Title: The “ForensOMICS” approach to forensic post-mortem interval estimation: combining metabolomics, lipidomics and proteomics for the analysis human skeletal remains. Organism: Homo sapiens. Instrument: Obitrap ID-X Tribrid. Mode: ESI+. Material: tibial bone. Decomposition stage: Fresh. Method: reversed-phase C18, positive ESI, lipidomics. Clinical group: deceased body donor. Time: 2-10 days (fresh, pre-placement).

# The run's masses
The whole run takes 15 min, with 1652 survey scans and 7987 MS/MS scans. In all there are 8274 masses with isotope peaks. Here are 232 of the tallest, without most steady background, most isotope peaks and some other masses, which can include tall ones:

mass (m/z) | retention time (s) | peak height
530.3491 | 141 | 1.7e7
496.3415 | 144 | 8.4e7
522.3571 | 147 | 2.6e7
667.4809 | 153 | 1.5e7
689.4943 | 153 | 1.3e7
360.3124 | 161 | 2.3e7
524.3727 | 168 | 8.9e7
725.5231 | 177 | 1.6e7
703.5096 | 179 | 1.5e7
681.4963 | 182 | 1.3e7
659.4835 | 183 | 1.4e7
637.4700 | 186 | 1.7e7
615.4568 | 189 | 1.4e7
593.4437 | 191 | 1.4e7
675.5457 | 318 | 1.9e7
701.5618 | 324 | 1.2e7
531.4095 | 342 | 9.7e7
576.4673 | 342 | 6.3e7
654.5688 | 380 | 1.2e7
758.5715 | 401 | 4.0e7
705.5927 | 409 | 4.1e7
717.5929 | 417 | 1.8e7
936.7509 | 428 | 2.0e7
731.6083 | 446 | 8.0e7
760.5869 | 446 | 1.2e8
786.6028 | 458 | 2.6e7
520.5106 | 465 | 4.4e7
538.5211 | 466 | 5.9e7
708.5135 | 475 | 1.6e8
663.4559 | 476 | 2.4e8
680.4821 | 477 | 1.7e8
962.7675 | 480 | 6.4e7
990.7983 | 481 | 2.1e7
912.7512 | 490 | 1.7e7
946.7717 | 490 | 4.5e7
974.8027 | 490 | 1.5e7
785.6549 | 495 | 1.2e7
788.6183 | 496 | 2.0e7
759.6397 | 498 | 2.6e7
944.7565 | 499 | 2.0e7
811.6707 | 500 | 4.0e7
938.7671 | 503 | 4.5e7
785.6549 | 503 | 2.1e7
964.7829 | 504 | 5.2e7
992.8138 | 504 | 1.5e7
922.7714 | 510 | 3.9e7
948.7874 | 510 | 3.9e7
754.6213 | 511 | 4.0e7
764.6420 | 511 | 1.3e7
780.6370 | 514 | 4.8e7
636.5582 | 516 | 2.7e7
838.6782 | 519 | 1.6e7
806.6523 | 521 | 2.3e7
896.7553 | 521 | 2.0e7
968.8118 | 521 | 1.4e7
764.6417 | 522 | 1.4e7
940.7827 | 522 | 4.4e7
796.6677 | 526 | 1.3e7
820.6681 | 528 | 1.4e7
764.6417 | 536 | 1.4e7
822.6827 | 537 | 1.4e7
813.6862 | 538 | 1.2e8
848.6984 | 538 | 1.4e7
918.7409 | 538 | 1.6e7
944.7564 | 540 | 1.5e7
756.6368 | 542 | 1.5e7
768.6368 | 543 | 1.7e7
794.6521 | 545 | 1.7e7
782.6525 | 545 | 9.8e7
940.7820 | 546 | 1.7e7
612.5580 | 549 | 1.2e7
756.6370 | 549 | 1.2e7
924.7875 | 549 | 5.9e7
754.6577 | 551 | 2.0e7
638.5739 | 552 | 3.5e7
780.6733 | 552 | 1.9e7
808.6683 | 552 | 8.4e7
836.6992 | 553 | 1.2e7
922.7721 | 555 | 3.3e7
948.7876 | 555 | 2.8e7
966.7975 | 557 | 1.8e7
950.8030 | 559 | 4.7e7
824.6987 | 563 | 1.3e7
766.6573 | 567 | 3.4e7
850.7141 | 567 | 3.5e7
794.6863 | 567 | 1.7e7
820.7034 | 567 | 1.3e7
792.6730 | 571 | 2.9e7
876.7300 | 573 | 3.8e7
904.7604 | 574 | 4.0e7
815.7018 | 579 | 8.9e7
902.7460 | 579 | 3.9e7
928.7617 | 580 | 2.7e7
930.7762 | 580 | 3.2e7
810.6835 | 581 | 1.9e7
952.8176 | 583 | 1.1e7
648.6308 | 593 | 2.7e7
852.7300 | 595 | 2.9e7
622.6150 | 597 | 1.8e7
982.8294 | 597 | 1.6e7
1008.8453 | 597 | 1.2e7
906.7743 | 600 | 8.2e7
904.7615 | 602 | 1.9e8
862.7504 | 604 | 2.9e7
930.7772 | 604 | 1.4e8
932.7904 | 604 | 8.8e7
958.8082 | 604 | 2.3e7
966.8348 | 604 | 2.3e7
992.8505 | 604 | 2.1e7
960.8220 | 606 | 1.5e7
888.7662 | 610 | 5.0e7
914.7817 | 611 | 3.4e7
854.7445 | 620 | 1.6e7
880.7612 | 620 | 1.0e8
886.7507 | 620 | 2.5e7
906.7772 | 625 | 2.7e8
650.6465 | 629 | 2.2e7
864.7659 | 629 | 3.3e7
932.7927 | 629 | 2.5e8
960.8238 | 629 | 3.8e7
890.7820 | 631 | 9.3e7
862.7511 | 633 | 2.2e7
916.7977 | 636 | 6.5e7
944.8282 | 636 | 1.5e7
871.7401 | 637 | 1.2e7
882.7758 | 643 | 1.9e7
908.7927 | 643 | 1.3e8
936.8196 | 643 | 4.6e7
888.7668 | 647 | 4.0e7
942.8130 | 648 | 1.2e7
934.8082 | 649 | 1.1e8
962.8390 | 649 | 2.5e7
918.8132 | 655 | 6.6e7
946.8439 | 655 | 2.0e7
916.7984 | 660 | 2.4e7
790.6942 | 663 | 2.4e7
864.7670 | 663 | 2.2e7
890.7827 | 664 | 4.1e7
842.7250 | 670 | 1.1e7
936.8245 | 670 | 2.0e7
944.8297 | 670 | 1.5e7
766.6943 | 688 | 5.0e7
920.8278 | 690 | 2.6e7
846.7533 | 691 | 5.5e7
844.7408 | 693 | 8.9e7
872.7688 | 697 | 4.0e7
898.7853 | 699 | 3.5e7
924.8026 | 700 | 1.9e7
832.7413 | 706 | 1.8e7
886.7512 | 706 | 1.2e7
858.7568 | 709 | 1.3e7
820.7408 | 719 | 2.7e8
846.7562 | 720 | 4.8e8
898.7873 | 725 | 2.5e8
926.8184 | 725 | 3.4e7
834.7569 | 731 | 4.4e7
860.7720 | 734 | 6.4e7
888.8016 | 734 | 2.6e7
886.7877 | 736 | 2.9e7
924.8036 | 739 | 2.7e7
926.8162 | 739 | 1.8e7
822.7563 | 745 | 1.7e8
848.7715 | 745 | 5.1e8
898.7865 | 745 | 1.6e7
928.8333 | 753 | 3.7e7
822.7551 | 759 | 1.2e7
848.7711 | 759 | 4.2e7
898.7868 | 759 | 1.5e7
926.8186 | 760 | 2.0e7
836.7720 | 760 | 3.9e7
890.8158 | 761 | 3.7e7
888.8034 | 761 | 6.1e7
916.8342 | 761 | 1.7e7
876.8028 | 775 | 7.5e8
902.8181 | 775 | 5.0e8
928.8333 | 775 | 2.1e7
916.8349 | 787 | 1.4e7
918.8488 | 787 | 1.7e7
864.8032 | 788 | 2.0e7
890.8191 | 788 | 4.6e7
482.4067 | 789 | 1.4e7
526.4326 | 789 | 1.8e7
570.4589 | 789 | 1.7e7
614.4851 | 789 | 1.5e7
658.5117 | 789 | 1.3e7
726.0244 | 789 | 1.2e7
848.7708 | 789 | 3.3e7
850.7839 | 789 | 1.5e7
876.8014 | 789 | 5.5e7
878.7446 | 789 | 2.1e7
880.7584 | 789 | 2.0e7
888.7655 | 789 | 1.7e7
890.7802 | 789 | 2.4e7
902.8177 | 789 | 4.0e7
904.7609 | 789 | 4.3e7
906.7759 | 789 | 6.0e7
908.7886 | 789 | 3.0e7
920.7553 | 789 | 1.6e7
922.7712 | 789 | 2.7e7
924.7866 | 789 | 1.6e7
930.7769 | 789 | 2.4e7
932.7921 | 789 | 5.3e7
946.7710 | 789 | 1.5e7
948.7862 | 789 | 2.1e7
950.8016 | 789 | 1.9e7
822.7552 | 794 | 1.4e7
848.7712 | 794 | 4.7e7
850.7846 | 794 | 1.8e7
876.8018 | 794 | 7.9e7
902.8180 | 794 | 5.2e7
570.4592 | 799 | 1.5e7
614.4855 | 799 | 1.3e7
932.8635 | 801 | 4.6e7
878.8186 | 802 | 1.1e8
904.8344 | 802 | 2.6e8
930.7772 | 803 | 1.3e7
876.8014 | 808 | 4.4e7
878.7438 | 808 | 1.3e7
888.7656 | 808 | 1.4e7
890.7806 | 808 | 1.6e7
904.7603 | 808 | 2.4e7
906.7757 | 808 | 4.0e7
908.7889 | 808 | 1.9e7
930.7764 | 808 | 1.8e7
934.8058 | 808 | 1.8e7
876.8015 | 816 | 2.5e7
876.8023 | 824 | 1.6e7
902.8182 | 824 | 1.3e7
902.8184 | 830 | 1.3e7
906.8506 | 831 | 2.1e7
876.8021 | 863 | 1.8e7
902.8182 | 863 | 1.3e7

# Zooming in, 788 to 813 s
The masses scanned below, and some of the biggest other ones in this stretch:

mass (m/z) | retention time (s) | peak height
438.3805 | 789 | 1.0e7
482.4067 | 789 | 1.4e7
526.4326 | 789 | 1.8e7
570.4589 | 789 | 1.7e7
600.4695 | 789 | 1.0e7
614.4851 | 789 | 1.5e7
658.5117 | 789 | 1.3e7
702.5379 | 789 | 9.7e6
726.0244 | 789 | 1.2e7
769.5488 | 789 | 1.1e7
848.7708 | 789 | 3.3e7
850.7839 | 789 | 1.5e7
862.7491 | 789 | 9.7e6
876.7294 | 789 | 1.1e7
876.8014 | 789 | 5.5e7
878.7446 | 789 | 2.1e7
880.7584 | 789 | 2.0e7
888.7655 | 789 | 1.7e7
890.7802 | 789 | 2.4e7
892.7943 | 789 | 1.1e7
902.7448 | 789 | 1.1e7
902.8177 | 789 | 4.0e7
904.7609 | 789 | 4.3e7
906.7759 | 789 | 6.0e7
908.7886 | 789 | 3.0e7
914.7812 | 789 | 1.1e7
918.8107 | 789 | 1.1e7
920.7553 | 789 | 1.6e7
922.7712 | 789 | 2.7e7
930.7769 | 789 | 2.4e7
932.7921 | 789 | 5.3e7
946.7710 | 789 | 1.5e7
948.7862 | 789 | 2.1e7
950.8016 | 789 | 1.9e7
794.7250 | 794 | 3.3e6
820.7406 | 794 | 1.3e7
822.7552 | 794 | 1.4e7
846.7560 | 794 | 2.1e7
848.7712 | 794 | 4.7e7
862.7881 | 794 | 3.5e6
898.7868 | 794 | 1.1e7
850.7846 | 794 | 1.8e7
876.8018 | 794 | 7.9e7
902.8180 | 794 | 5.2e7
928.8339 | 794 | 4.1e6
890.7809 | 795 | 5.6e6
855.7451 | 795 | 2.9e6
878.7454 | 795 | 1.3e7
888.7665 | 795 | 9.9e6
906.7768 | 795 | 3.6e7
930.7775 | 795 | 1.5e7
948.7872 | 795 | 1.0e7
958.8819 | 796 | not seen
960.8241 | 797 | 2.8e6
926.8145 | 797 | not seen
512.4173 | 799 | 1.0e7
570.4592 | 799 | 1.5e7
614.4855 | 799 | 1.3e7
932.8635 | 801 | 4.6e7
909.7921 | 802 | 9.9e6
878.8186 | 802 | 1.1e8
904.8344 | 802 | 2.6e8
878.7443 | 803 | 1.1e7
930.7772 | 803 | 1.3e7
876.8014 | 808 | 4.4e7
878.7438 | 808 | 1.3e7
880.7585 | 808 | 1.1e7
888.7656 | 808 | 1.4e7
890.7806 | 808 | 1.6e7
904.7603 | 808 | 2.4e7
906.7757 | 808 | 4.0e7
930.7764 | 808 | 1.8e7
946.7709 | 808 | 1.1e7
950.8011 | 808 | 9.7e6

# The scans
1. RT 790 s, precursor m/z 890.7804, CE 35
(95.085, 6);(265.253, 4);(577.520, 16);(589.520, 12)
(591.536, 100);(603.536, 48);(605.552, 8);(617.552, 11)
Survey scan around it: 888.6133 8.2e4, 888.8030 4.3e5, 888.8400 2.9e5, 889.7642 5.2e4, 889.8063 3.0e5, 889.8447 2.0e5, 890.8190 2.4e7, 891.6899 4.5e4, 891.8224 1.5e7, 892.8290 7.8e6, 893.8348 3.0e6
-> Likely formula C55H100O7 ([M+NH4]+, ion C55H104NO7+). Class: Glycerolipids. A better scan would help confirm this.
Peaks:
m/z 95.085 C7H11+
m/z 265.253 C18H33O+
m/z 577.520 C37H69O4+
m/z 589.520 C38H69O4+
m/z 591.536 C38H71O4+
m/z 603.536 C39H71O4+
m/z 605.552 C39H73O4+
m/z 617.552 C40H73O4+

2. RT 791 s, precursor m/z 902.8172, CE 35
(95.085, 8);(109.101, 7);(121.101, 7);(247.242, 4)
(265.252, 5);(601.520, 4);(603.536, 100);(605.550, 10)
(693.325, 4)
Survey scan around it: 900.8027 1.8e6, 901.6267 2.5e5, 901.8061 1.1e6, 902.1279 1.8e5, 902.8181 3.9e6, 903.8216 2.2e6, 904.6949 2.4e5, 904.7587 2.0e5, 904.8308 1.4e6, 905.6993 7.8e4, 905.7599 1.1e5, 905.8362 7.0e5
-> Lipid: TG 54:3 (C57H104O6, [M+NH4]+).
Peaks:
m/z 95.085 C7H11+
m/z 109.101 C8H13+
m/z 247.242 C18H31+
m/z 265.252 C18H33O+
m/z 601.520 C39H69O4+
m/z 603.536 C39H71O4+
m/z 605.550 C39H73O4+

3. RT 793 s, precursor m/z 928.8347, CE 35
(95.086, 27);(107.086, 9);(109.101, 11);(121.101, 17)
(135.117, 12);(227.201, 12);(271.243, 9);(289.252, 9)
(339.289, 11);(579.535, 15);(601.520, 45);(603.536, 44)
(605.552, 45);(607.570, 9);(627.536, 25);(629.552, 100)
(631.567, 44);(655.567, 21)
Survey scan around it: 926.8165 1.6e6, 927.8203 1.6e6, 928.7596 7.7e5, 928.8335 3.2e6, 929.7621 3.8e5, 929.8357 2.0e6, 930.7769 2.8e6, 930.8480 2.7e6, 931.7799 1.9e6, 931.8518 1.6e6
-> Level 3: TG 56:4 | C59H106O6 | [M+NH4]+.
Peaks:
m/z 95.086 C7H11+
m/z 107.086 C8H11+
m/z 109.101 C8H13+
m/z 227.201 C14H27O2+
m/z 271.243 C20H31+
m/z 289.252 C20H33O+
m/z 339.289 C21H39O3+
m/z 579.535 C37H71O4+
m/z 601.520 C39H69O4+
m/z 603.536 C39H71O4+
m/z 605.552 C39H73O4+
m/z 627.536 C41H71O4+
m/z 629.552 C41H73O4+
m/z 631.567 C41H75O4+
m/z 655.567 C43H75O4+

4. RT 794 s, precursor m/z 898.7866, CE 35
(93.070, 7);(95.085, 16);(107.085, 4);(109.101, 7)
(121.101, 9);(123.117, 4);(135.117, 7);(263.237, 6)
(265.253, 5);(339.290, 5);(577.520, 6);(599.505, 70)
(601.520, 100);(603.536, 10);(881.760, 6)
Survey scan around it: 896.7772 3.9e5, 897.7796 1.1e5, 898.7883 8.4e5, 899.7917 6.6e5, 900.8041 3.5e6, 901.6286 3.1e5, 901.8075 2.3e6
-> Composition C55H105NNaO6+; not identified further. This ion alone may not settle the call.
Peaks:
m/z 93.070 C7H9+
m/z 95.085 C7H11+
m/z 107.085 C8H11+
m/z 109.101 C8H13+
m/z 123.117 C9H15+
m/z 263.237 C18H31O+
m/z 265.253 C18H33O+
m/z 339.290 C21H39O3+
m/z 577.520 C37H69O4+
m/z 601.520 C39H69O4+
m/z 603.536 C39H71O4+
m/z 881.760 C55H102NaO6+ (loss of NH3)

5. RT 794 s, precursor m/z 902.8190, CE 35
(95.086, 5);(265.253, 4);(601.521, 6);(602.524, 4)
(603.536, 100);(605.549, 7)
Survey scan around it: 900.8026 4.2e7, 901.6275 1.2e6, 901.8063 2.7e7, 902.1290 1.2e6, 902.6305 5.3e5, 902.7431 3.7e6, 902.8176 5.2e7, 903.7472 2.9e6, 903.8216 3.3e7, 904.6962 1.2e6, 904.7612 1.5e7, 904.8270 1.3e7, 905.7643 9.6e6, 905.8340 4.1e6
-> [M+NH4]+ of TG 54:3, C57H104O6 (rule-based lipid annotation). Sum composition; the individual chains are not resolved.
Peaks:
m/z 95.086 C7H11+
m/z 265.253 C18H33O+
m/z 601.521 C39H69O4+
m/z 603.536 C39H71O4+
m/z 605.549 C39H73O4+

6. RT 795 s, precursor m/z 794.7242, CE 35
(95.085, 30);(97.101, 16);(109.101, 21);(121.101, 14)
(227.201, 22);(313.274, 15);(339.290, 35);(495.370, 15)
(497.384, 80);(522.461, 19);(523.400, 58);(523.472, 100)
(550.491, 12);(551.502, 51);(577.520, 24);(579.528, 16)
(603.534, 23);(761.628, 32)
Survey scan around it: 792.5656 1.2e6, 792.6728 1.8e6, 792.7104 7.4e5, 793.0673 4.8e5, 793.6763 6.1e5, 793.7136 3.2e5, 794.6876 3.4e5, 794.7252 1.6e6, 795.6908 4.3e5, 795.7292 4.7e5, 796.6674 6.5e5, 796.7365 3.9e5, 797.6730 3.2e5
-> Lipid: TG 46:1 (C49H92O6, [M+NH4]+). Only the total of carbons and double bonds is known.
Peaks:
m/z 95.085 C7H11+
m/z 97.101 C7H13+
m/z 109.101 C8H13+
m/z 227.201 C14H27O2+
m/z 313.274 C19H37O3+
m/z 339.290 C21H39O3+
m/z 497.384 C29H53O6+
m/z 523.472 C33H63O4+
m/z 551.502 C35H67O4+
m/z 577.520 C37H69O4+

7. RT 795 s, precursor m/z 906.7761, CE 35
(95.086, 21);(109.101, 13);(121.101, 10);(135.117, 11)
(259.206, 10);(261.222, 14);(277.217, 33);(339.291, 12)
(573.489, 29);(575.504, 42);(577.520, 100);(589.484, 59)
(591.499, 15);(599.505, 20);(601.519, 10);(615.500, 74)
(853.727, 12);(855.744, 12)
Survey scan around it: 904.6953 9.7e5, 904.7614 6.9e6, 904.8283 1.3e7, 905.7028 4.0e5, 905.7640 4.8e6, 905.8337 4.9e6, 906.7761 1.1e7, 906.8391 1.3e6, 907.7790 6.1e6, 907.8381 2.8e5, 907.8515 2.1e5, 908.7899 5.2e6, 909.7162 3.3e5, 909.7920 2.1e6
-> Best ion formula, uncertain: C55H104NO8+.
Peaks:
m/z 95.086 C7H11+
m/z 109.101 C8H13+
m/z 259.206 C18H27O+
m/z 261.222 C18H29O+
m/z 277.217 C18H29O2+
m/z 339.291 C21H39O3+
m/z 573.489 C37H65O4+
m/z 575.504 C37H67O4+
m/z 577.520 C37H69O4+
m/z 589.484 C37H65O5+
m/z 591.499 C37H67O5+
m/z 601.519 C39H69O4+
m/z 853.727 C55H97O6+ (loss of 2 H2O + NH3)

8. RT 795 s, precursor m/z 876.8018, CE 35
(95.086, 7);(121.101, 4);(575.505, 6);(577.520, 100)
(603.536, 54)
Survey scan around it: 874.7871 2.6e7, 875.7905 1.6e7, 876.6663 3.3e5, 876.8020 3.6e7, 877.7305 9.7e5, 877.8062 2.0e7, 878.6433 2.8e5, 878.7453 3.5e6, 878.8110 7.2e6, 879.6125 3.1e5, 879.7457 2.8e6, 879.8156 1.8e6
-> Level 3: TG 52:2 | C55H102O6 | [M+NH4]+.
Peaks:
m/z 95.086 C7H11+
m/z 575.505 C37H67O4+
m/z 577.520 C37H69O4+
m/z 603.536 C39H71O4+

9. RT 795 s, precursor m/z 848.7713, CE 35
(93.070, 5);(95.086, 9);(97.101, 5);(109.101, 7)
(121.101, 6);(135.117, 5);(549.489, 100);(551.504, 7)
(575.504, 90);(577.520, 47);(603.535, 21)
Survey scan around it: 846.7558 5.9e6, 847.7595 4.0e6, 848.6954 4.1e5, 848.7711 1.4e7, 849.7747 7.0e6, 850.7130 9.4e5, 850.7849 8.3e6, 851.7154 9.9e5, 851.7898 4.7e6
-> triacylglycerol; TG 50:2; C53H98O6; [M+NH4]+.
Peaks:
m/z 93.070 C7H9+
m/z 95.086 C7H11+
m/z 97.101 C7H13+
m/z 109.101 C8H13+
m/z 549.489 C35H65O4+
m/z 551.504 C35H67O4+
m/z 575.504 C37H67O4+
m/z 577.520 C37H69O4+
m/z 603.535 C39H71O4+

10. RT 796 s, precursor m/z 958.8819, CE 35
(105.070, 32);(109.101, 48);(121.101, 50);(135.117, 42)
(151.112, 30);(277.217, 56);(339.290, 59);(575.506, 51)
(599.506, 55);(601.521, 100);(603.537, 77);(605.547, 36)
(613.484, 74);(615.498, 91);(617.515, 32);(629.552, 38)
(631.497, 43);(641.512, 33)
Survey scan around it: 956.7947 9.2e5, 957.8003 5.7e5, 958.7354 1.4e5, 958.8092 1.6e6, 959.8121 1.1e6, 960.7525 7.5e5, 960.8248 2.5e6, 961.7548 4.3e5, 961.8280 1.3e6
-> Best ion formula, uncertain: C61H116NO6+.
Peaks:
m/z 105.070 C8H9+
m/z 109.101 C8H13+
m/z 151.112 C10H15O+
m/z 277.217 C18H29O2+
m/z 339.290 C21H39O3+
m/z 575.506 C37H67O4+
m/z 601.521 C39H69O4+
m/z 603.537 C39H71O4+
m/z 617.515 C39H69O5+
m/z 629.552 C41H73O4+

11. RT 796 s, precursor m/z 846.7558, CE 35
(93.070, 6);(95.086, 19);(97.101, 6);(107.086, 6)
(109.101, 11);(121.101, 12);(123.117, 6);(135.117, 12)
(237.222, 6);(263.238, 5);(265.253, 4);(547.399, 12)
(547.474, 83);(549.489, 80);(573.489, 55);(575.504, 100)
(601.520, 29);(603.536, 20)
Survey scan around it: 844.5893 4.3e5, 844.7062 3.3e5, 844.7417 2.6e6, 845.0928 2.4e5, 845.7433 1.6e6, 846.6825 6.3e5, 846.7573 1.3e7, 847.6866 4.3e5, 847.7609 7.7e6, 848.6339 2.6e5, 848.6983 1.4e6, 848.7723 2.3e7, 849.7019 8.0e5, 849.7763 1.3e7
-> triacylglycerol; TG 50:3; C53H96O6; [M+NH4]+.
Peaks:
m/z 93.070 C7H9+
m/z 95.086 C7H11+
m/z 97.101 C7H13+
m/z 107.086 C8H11+
m/z 109.101 C8H13+
m/z 123.117 C9H15+
m/z 237.222 C16H29O+
m/z 263.238 C18H31O+
m/z 265.253 C18H33O+
m/z 547.474 C35H63O4+
m/z 549.489 C35H65O4+
m/z 573.489 C37H65O4+
m/z 575.504 C37H67O4+
m/z 601.520 C39H69O4+
m/z 603.536 C39H71O4+

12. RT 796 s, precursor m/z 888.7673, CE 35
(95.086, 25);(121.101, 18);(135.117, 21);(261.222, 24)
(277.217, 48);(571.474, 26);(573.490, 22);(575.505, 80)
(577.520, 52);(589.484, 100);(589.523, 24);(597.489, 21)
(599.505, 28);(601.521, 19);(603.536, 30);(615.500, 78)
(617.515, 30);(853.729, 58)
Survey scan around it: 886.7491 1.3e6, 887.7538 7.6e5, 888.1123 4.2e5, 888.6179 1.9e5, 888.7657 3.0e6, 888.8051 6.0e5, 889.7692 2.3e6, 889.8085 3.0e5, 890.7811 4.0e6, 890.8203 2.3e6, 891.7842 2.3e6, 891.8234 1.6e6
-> Likely formula C55H98O7 ([M+NH4]+, ion C55H102NO7+).
Peaks:
m/z 95.086 C7H11+
m/z 261.222 C18H29O+
m/z 277.217 C18H29O2+
m/z 571.474 C37H63O4+
m/z 573.490 C37H65O4+
m/z 575.505 C37H67O4+
m/z 577.520 C37H69O4+
m/z 589.484 C37H65O5+
m/z 599.505 C39H67O4+
m/z 601.521 C39H69O4+
m/z 603.536 C39H71O4+
m/z 615.500 C39H67O5+
m/z 617.515 C39H69O5+
m/z 853.729 C55H97O6+ (loss of H2O + NH3)

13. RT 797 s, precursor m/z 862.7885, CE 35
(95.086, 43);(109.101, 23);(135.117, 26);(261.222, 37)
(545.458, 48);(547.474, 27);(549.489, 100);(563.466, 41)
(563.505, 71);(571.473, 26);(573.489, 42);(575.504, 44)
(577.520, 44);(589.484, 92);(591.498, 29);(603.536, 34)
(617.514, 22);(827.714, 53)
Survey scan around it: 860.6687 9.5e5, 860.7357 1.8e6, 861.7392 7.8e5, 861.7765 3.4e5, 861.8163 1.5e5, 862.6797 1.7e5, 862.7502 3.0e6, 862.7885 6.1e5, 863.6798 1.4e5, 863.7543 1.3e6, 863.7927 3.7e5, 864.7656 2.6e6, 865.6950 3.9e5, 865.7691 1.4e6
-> Likely formula C54H100O6 ([M+NH4]+, ion C54H104NO6+).
Peaks:
m/z 95.086 C7H11+
m/z 109.101 C8H13+
m/z 261.222 C18H29O+
m/z 547.474 C35H63O4+
m/z 549.489 C35H65O4+
m/z 563.466 C35H63O5+
m/z 563.505 C36H67O4+
m/z 575.504 C37H67O4+
m/z 577.520 C37H69O4+
m/z 591.498 C37H67O5+
m/z 603.536 C39H71O4+

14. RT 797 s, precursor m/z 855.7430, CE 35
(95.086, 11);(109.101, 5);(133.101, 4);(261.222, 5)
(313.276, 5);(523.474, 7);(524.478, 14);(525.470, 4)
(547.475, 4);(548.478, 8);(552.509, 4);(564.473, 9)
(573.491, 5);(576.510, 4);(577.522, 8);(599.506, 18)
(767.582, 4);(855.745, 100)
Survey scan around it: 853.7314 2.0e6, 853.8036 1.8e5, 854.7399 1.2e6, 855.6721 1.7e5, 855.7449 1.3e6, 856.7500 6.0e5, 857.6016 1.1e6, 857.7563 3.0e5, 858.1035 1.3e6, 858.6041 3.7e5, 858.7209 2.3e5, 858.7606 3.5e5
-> Best ion formula, uncertain: C55H99O6+.
Peaks:
m/z 95.086 C7H11+
m/z 109.101 C8H13+
m/z 133.101 C10H13+
m/z 261.222 C18H29O+
m/z 523.474 C33H63O4+
m/z 547.475 C35H63O4+
m/z 548.478 C35H64O4+•
m/z 564.473 C35H64O5+•
m/z 573.491 C37H65O4+
m/z 576.510 C37H68O4+•
m/z 599.506 C39H67O4+
m/z 855.745 C55H99O6+ precursor

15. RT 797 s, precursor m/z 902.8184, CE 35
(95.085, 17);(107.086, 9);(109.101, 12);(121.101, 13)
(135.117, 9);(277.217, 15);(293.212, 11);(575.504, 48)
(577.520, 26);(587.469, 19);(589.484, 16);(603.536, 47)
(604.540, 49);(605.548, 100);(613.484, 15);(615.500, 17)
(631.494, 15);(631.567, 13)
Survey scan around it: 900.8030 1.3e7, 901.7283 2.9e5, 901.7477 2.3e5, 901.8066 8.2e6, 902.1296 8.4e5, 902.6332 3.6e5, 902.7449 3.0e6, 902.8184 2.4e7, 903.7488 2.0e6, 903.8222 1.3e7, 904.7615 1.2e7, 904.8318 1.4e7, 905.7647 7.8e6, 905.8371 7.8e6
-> triacylglycerol; TG 54:3; C57H104O6; [M+NH4]+.
Peaks:
m/z 95.085 C7H11+
m/z 107.086 C8H11+
m/z 109.101 C8H13+
m/z 277.217 C18H29O2+
m/z 293.212 C18H29O3+
m/z 575.504 C37H67O4+
m/z 577.520 C37H69O4+
m/z 589.484 C37H65O5+
m/z 603.536 C39H71O4+
m/z 631.567 C41H75O4+

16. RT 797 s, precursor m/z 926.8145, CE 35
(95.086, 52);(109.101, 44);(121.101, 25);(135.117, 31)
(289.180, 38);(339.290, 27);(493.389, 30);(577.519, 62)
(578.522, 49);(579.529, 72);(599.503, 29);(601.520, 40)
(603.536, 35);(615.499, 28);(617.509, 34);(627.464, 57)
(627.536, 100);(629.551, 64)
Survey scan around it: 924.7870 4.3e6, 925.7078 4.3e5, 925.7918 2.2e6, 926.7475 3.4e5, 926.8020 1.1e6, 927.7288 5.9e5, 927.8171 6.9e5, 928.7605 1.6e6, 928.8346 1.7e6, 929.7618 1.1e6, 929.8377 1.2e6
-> Composition C57H109NNaO6+; not identified further. This ion alone may not settle the call.
Peaks:
m/z 95.086 C7H11+
m/z 109.101 C8H13+
m/z 289.180 C18H25O3+
m/z 339.290 C21H39O3+
m/z 599.503 C37H68NaO4+
m/z 601.520 C39H69O4+
m/z 603.536 C39H71O4+
m/z 615.499 C37H68NaO5+

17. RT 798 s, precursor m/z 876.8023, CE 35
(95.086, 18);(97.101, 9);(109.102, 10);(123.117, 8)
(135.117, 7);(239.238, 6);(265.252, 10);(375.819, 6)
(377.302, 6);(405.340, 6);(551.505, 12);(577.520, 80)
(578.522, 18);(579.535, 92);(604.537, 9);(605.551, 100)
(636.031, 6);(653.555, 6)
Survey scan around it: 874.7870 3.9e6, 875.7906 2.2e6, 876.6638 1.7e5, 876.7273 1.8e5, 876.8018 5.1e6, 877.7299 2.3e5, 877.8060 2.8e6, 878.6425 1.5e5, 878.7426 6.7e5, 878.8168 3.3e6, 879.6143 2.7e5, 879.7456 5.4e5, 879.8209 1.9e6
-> Likely formula C55H102O6 ([M+NH4]+, ion C55H106NO6+). Class: Glycerolipids.
Peaks:
m/z 95.086 C7H11+
m/z 97.101 C7H13+
m/z 109.102 C8H13+
m/z 123.117 C9H15+
m/z 239.238 C16H31O+
m/z 265.252 C18H33O+
m/z 551.505 C35H67O4+
m/z 577.520 C37H69O4+
m/z 579.535 C37H71O4+
m/z 605.551 C39H73O4+

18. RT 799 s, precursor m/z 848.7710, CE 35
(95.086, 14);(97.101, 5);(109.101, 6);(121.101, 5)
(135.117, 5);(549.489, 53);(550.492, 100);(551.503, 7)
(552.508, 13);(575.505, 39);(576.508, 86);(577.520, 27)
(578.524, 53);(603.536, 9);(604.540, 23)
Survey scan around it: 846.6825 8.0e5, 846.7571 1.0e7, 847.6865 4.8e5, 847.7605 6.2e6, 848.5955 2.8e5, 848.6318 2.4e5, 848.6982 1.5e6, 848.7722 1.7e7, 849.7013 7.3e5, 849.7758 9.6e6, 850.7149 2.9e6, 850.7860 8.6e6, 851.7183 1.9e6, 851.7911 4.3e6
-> Lipid: TG 50:2 (C53H98O6, [M+NH4]+).
Peaks:
m/z 95.086 C7H11+
m/z 97.101 C7H13+
m/z 109.101 C8H13+
m/z 549.489 C35H65O4+
m/z 551.503 C35H67O4+
m/z 575.505 C37H67O4+
m/z 577.520 C37H69O4+
m/z 603.536 C39H71O4+

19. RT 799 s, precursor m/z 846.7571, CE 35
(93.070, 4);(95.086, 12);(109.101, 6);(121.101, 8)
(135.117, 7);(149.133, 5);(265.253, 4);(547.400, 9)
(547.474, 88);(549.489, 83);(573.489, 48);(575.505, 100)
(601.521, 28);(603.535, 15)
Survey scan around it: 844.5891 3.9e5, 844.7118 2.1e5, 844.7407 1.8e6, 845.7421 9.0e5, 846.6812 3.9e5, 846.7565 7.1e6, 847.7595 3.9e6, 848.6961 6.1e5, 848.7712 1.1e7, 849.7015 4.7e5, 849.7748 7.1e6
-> triacylglycerol; TG 50:3; C53H96O6; [M+NH4]+.
Peaks:
m/z 93.070 C7H9+
m/z 95.086 C7H11+
m/z 109.101 C8H13+
m/z 149.133 C11H17+
m/z 265.253 C18H33O+
m/z 547.474 C35H63O4+
m/z 549.489 C35H65O4+
m/z 573.489 C37H65O4+
m/z 575.505 C37H67O4+
m/z 601.521 C39H69O4+
m/z 603.535 C39H71O4+

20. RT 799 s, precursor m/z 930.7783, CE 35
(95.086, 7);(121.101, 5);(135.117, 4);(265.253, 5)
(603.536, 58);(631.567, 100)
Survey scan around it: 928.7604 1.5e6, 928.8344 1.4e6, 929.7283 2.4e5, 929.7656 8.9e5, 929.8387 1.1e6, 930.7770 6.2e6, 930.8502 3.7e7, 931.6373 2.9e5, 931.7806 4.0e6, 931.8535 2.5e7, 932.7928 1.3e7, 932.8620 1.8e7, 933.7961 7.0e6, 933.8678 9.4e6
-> Best ion formula, uncertain: C57H104NO8+. The spectrum may be mixed.
Peaks:
m/z 95.086 C7H11+
m/z 265.253 C18H33O+
m/z 603.536 C39H71O4+
m/z 631.567 C41H75O4+

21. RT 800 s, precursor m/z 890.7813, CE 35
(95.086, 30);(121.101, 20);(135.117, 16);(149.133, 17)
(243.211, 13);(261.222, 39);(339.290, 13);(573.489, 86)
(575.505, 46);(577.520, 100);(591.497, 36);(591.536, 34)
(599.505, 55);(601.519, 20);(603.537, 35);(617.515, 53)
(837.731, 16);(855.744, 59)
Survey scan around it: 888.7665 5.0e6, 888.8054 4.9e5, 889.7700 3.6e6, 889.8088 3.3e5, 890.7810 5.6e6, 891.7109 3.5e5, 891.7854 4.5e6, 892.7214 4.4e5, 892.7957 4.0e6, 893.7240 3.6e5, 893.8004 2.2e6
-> Likely formula C55H100O7 ([M+NH4]+, ion C55H104NO7+). Class: Glycerolipids.
Peaks:
m/z 95.086 C7H11+
m/z 149.133 C11H17+
m/z 243.211 C18H27+
m/z 261.222 C18H29O+
m/z 339.290 C21H39O3+
m/z 573.489 C37H65O4+
m/z 575.505 C37H67O4+
m/z 577.520 C37H69O4+
m/z 591.497 C37H67O5+
m/z 591.536 C38H71O4+
m/z 601.519 C39H69O4+
m/z 603.537 C39H71O4+
m/z 617.515 C39H69O5+
m/z 837.731 C55H97O5+ (loss of 2 H2O + NH3)
m/z 855.744 C55H99O6+ (loss of H2O + NH3)

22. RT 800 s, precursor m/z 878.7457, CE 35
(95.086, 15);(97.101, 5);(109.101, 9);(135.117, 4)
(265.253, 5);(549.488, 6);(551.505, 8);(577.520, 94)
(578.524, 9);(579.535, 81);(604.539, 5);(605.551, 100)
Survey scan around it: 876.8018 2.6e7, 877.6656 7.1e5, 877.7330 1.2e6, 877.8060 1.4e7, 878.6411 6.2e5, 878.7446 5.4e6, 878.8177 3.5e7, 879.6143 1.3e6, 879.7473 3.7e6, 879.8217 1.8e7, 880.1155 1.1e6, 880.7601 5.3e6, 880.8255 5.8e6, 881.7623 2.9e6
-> Fragments with one fitting formula: 109.101 C8H13+, 97.101 C7H13+, 95.086 C7H11+. The spectrum may be mixed.

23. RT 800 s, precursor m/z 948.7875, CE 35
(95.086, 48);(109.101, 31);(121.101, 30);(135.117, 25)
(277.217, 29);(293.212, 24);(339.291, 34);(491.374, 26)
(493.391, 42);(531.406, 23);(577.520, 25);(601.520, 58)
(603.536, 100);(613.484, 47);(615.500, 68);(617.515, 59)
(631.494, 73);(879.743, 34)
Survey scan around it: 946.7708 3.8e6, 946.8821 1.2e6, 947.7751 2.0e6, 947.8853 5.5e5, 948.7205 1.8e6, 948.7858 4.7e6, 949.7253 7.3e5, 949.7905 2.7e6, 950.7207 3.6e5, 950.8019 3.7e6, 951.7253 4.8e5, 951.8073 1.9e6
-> Best ion formula, uncertain: C57H106NO9+.
Peaks:
m/z 95.086 C7H11+
m/z 109.101 C8H13+
m/z 277.217 C18H29O2+
m/z 293.212 C18H29O3+
m/z 339.291 C21H39O3+
m/z 491.374 C30H51O5+
m/z 493.391 C30H53O5+
m/z 531.406 C33H55O5+
m/z 577.520 C37H69O4+
m/z 601.520 C39H69O4+
m/z 603.536 C39H71O4+
m/z 615.500 C39H67O5+
m/z 617.515 C39H69O5+
m/z 631.494 C39H67O6+

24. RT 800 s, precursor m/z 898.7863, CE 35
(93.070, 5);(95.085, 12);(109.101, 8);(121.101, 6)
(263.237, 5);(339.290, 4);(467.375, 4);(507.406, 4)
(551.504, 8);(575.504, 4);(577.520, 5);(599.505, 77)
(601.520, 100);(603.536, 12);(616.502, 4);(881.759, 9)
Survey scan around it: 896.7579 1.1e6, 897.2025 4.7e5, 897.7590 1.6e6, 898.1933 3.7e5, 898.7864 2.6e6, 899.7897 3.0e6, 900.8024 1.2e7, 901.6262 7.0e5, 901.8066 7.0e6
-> Likely formula C57H100O6 ([M+NH4]+, ion C57H104NO6+). Class: Glycerolipids.
Peaks:
m/z 93.070 C7H9+
m/z 95.085 C7H11+
m/z 109.101 C8H13+
m/z 263.237 C18H31O+
m/z 339.290 C21H39O3+
m/z 467.375 C28H51O5+
m/z 507.406 C31H55O5+
m/z 551.504 C35H67O4+
m/z 575.504 C37H67O4+
m/z 577.520 C37H69O4+
m/z 599.505 C39H67O4+
m/z 601.520 C39H69O4+
m/z 603.536 C39H71O4+
m/z 881.759 C57H101O6+ (loss of NH3)

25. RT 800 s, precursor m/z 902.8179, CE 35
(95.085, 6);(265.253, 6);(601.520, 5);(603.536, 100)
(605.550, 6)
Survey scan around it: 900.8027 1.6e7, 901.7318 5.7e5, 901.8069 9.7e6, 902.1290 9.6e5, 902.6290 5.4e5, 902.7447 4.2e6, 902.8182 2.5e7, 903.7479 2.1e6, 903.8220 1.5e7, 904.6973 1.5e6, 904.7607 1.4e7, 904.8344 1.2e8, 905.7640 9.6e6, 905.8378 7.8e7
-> triacylglycerol; TG 54:3; C57H104O6; [M+NH4]+. Sum composition; the individual chains are not resolved.
Peaks:
m/z 95.085 C7H11+
m/z 265.253 C18H33O+
m/z 601.520 C39H69O4+
m/z 603.536 C39H71O4+
m/z 605.550 C39H73O4+

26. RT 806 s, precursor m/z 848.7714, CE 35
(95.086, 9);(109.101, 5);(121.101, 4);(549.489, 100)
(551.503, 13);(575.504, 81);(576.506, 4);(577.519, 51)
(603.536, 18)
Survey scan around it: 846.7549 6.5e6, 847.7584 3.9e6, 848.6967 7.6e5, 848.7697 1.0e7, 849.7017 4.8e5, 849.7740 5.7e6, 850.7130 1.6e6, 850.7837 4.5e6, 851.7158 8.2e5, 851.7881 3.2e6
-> Lipid: TG 50:2 (C53H98O6, [M+NH4]+).
Peaks:
m/z 95.086 C7H11+
m/z 109.101 C8H13+
m/z 549.489 C35H65O4+
m/z 551.503 C35H67O4+
m/z 575.504 C37H67O4+
m/z 577.519 C37H69O4+
m/z 603.536 C39H71O4+

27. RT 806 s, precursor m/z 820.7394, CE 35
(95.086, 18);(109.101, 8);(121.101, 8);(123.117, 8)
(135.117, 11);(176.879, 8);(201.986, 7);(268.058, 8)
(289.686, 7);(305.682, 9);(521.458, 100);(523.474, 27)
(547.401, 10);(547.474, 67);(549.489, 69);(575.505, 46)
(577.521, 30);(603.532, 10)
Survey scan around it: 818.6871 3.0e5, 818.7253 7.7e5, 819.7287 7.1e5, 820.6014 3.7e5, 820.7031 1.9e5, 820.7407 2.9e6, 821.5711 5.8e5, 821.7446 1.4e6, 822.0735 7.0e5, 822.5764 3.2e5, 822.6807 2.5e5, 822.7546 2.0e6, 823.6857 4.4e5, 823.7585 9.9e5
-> triacylglycerol; TG 48:2; C51H94O6; [M+NH4]+.
Peaks:
m/z 95.086 C7H11+
m/z 109.101 C8H13+
m/z 123.117 C9H15+
m/z 521.458 C33H61O4+
m/z 523.474 C33H63O4+
m/z 547.474 C35H63O4+
m/z 549.489 C35H65O4+
m/z 575.505 C37H67O4+
m/z 577.521 C37H69O4+

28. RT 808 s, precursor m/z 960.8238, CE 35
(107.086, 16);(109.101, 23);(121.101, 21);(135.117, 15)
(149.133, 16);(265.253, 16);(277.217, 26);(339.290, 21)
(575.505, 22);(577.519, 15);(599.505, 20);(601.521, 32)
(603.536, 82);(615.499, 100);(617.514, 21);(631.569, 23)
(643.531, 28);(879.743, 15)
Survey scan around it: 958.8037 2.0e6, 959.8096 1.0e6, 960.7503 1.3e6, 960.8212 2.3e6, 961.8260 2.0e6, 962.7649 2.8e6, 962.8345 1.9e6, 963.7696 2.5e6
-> Best ion formula, uncertain: C59H110NO8+.
Peaks:
m/z 107.086 C8H11+
m/z 109.101 C8H13+
m/z 149.133 C11H17+
m/z 265.253 C18H33O+
m/z 277.217 C18H29O2+
m/z 339.290 C21H39O3+
m/z 575.505 C37H67O4+
m/z 577.519 C37H69O4+
m/z 599.505 C39H67O4+
m/z 601.521 C39H69O4+
m/z 603.536 C39H71O4+
m/z 615.499 C39H67O5+
m/z 617.514 C39H69O5+
m/z 631.569 C41H75O4+
m/z 643.531 C41H71O5+
m/z 879.743 C57H99O6+

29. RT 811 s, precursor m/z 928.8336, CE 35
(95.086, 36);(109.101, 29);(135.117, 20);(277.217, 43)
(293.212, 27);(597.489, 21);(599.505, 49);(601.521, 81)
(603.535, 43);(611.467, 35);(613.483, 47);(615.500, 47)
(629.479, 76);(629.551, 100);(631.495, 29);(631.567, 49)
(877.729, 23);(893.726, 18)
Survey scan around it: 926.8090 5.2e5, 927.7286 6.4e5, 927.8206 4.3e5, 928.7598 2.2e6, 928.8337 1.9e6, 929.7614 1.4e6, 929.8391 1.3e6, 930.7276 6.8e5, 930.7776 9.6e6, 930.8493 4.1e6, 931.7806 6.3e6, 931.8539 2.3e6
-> Likely formula C59H106O6 ([M+NH4]+, ion C59H110NO6+). Class: Glycerolipids.
Peaks:
m/z 95.086 C7H11+
m/z 109.101 C8H13+
m/z 277.217 C18H29O2+
m/z 293.212 C18H29O3+
m/z 599.505 C39H67O4+
m/z 601.521 C39H69O4+
m/z 603.535 C39H71O4+
m/z 615.500 C39H67O5+
m/z 629.551 C41H73O4+
m/z 631.495 C39H67O6+
m/z 631.567 C41H75O4+

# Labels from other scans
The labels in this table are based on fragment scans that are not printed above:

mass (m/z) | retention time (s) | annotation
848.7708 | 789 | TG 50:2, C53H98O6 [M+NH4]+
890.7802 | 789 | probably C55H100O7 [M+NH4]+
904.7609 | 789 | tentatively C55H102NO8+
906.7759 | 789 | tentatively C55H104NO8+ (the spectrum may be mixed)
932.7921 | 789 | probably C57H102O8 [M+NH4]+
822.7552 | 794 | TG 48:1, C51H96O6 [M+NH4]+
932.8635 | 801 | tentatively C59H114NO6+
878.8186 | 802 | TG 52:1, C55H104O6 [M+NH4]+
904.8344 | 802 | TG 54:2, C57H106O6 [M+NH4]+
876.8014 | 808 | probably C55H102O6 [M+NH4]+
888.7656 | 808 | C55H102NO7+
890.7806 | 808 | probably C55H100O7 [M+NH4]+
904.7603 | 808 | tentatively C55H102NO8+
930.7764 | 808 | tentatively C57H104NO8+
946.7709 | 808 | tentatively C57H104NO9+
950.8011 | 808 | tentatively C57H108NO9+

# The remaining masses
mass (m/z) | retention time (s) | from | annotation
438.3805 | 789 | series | likely a PEG-type polymer or detergent, one of a series with steps of C2H4O
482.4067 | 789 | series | likely a PEG-type polymer or detergent, one of a series with steps of C2H4O
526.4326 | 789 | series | likely a PEG-type polymer or detergent, one of a series with steps of C2H4O
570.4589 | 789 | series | likely a PEG-type polymer or detergent, one of a series with steps of C2H4O
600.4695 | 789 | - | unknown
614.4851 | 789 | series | likely a PEG-type polymer or detergent, one of a series with steps of C2H4O
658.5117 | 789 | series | likely a PEG-type polymer or detergent, one of a series with steps of C2H4O
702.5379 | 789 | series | likely a PEG-type polymer or detergent, one of a series with steps of C2H4O
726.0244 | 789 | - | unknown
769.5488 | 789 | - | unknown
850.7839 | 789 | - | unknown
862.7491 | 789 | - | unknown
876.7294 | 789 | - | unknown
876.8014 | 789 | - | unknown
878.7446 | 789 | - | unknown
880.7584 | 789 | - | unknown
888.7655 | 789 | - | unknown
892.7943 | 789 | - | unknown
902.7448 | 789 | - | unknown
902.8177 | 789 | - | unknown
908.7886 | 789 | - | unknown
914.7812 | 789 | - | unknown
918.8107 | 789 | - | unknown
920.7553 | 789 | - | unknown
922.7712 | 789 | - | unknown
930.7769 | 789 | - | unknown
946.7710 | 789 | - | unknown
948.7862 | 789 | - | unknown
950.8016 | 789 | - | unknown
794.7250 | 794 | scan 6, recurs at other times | TG 46:1, C49H92O6 [M+NH4]+ (perhaps background, or a peak's tail)
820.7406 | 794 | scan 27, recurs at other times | TG 48:2, C51H94O6 [M+NH4]+ (perhaps background, or a peak's tail)
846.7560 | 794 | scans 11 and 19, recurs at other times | TG 50:3, C53H96O6 [M+NH4]+ (perhaps background, or a peak's tail)
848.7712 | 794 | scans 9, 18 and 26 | TG 50:2, C53H98O6 [M+NH4]+
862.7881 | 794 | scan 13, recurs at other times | probably C54H100O6 [M+NH4]+ (perhaps background, or a peak's tail)
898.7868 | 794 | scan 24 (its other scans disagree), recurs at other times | probably C57H100O6 [M+NH4]+ (perhaps background, or a peak's tail)
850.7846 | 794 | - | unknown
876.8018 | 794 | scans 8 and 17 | TG 52:2, C55H102O6 [M+NH4]+
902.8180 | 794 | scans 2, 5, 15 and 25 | TG 54:3, C57H104O6 [M+NH4]+
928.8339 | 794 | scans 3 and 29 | TG 56:4, C59H106O6 [M+NH4]+
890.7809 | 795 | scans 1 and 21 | probably C55H100O7 [M+NH4]+
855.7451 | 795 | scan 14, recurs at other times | tentatively C55H99O6+ (perhaps background, or a peak's tail)
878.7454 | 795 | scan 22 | unknown
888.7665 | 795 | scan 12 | probably C55H98O7 [M+NH4]+
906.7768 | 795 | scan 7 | tentatively C55H104NO8+
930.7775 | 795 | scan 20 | tentatively C57H104NO8+ (the spectrum may be mixed)
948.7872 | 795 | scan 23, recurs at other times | tentatively C57H106NO9+ (perhaps background, or a peak's tail)
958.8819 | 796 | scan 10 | tentatively C61H116NO6+ (not in the survey scan, so doubtful)
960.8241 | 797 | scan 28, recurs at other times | tentatively C59H110NO8+ (perhaps background, or a peak's tail)
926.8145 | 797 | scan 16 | probably C57H109NNaO6+ (not in the survey scan, so doubtful)
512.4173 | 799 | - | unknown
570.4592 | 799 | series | likely a PEG-type polymer or detergent, one of a series with steps of C2H4O
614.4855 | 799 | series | likely a PEG-type polymer or detergent, one of a series with steps of C2H4O
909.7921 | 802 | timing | probably [M+Na]+ of the molecule that gives 904.8344 (TG 54:2)
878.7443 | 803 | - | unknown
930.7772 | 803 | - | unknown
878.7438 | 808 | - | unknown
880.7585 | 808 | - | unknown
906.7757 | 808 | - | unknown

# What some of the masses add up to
- At 802 s, 2 masses probably come from one molecule, TG 54:2 (C57H106O6): 904.8344 [M+NH4]+ and 909.7921 [M+Na]+.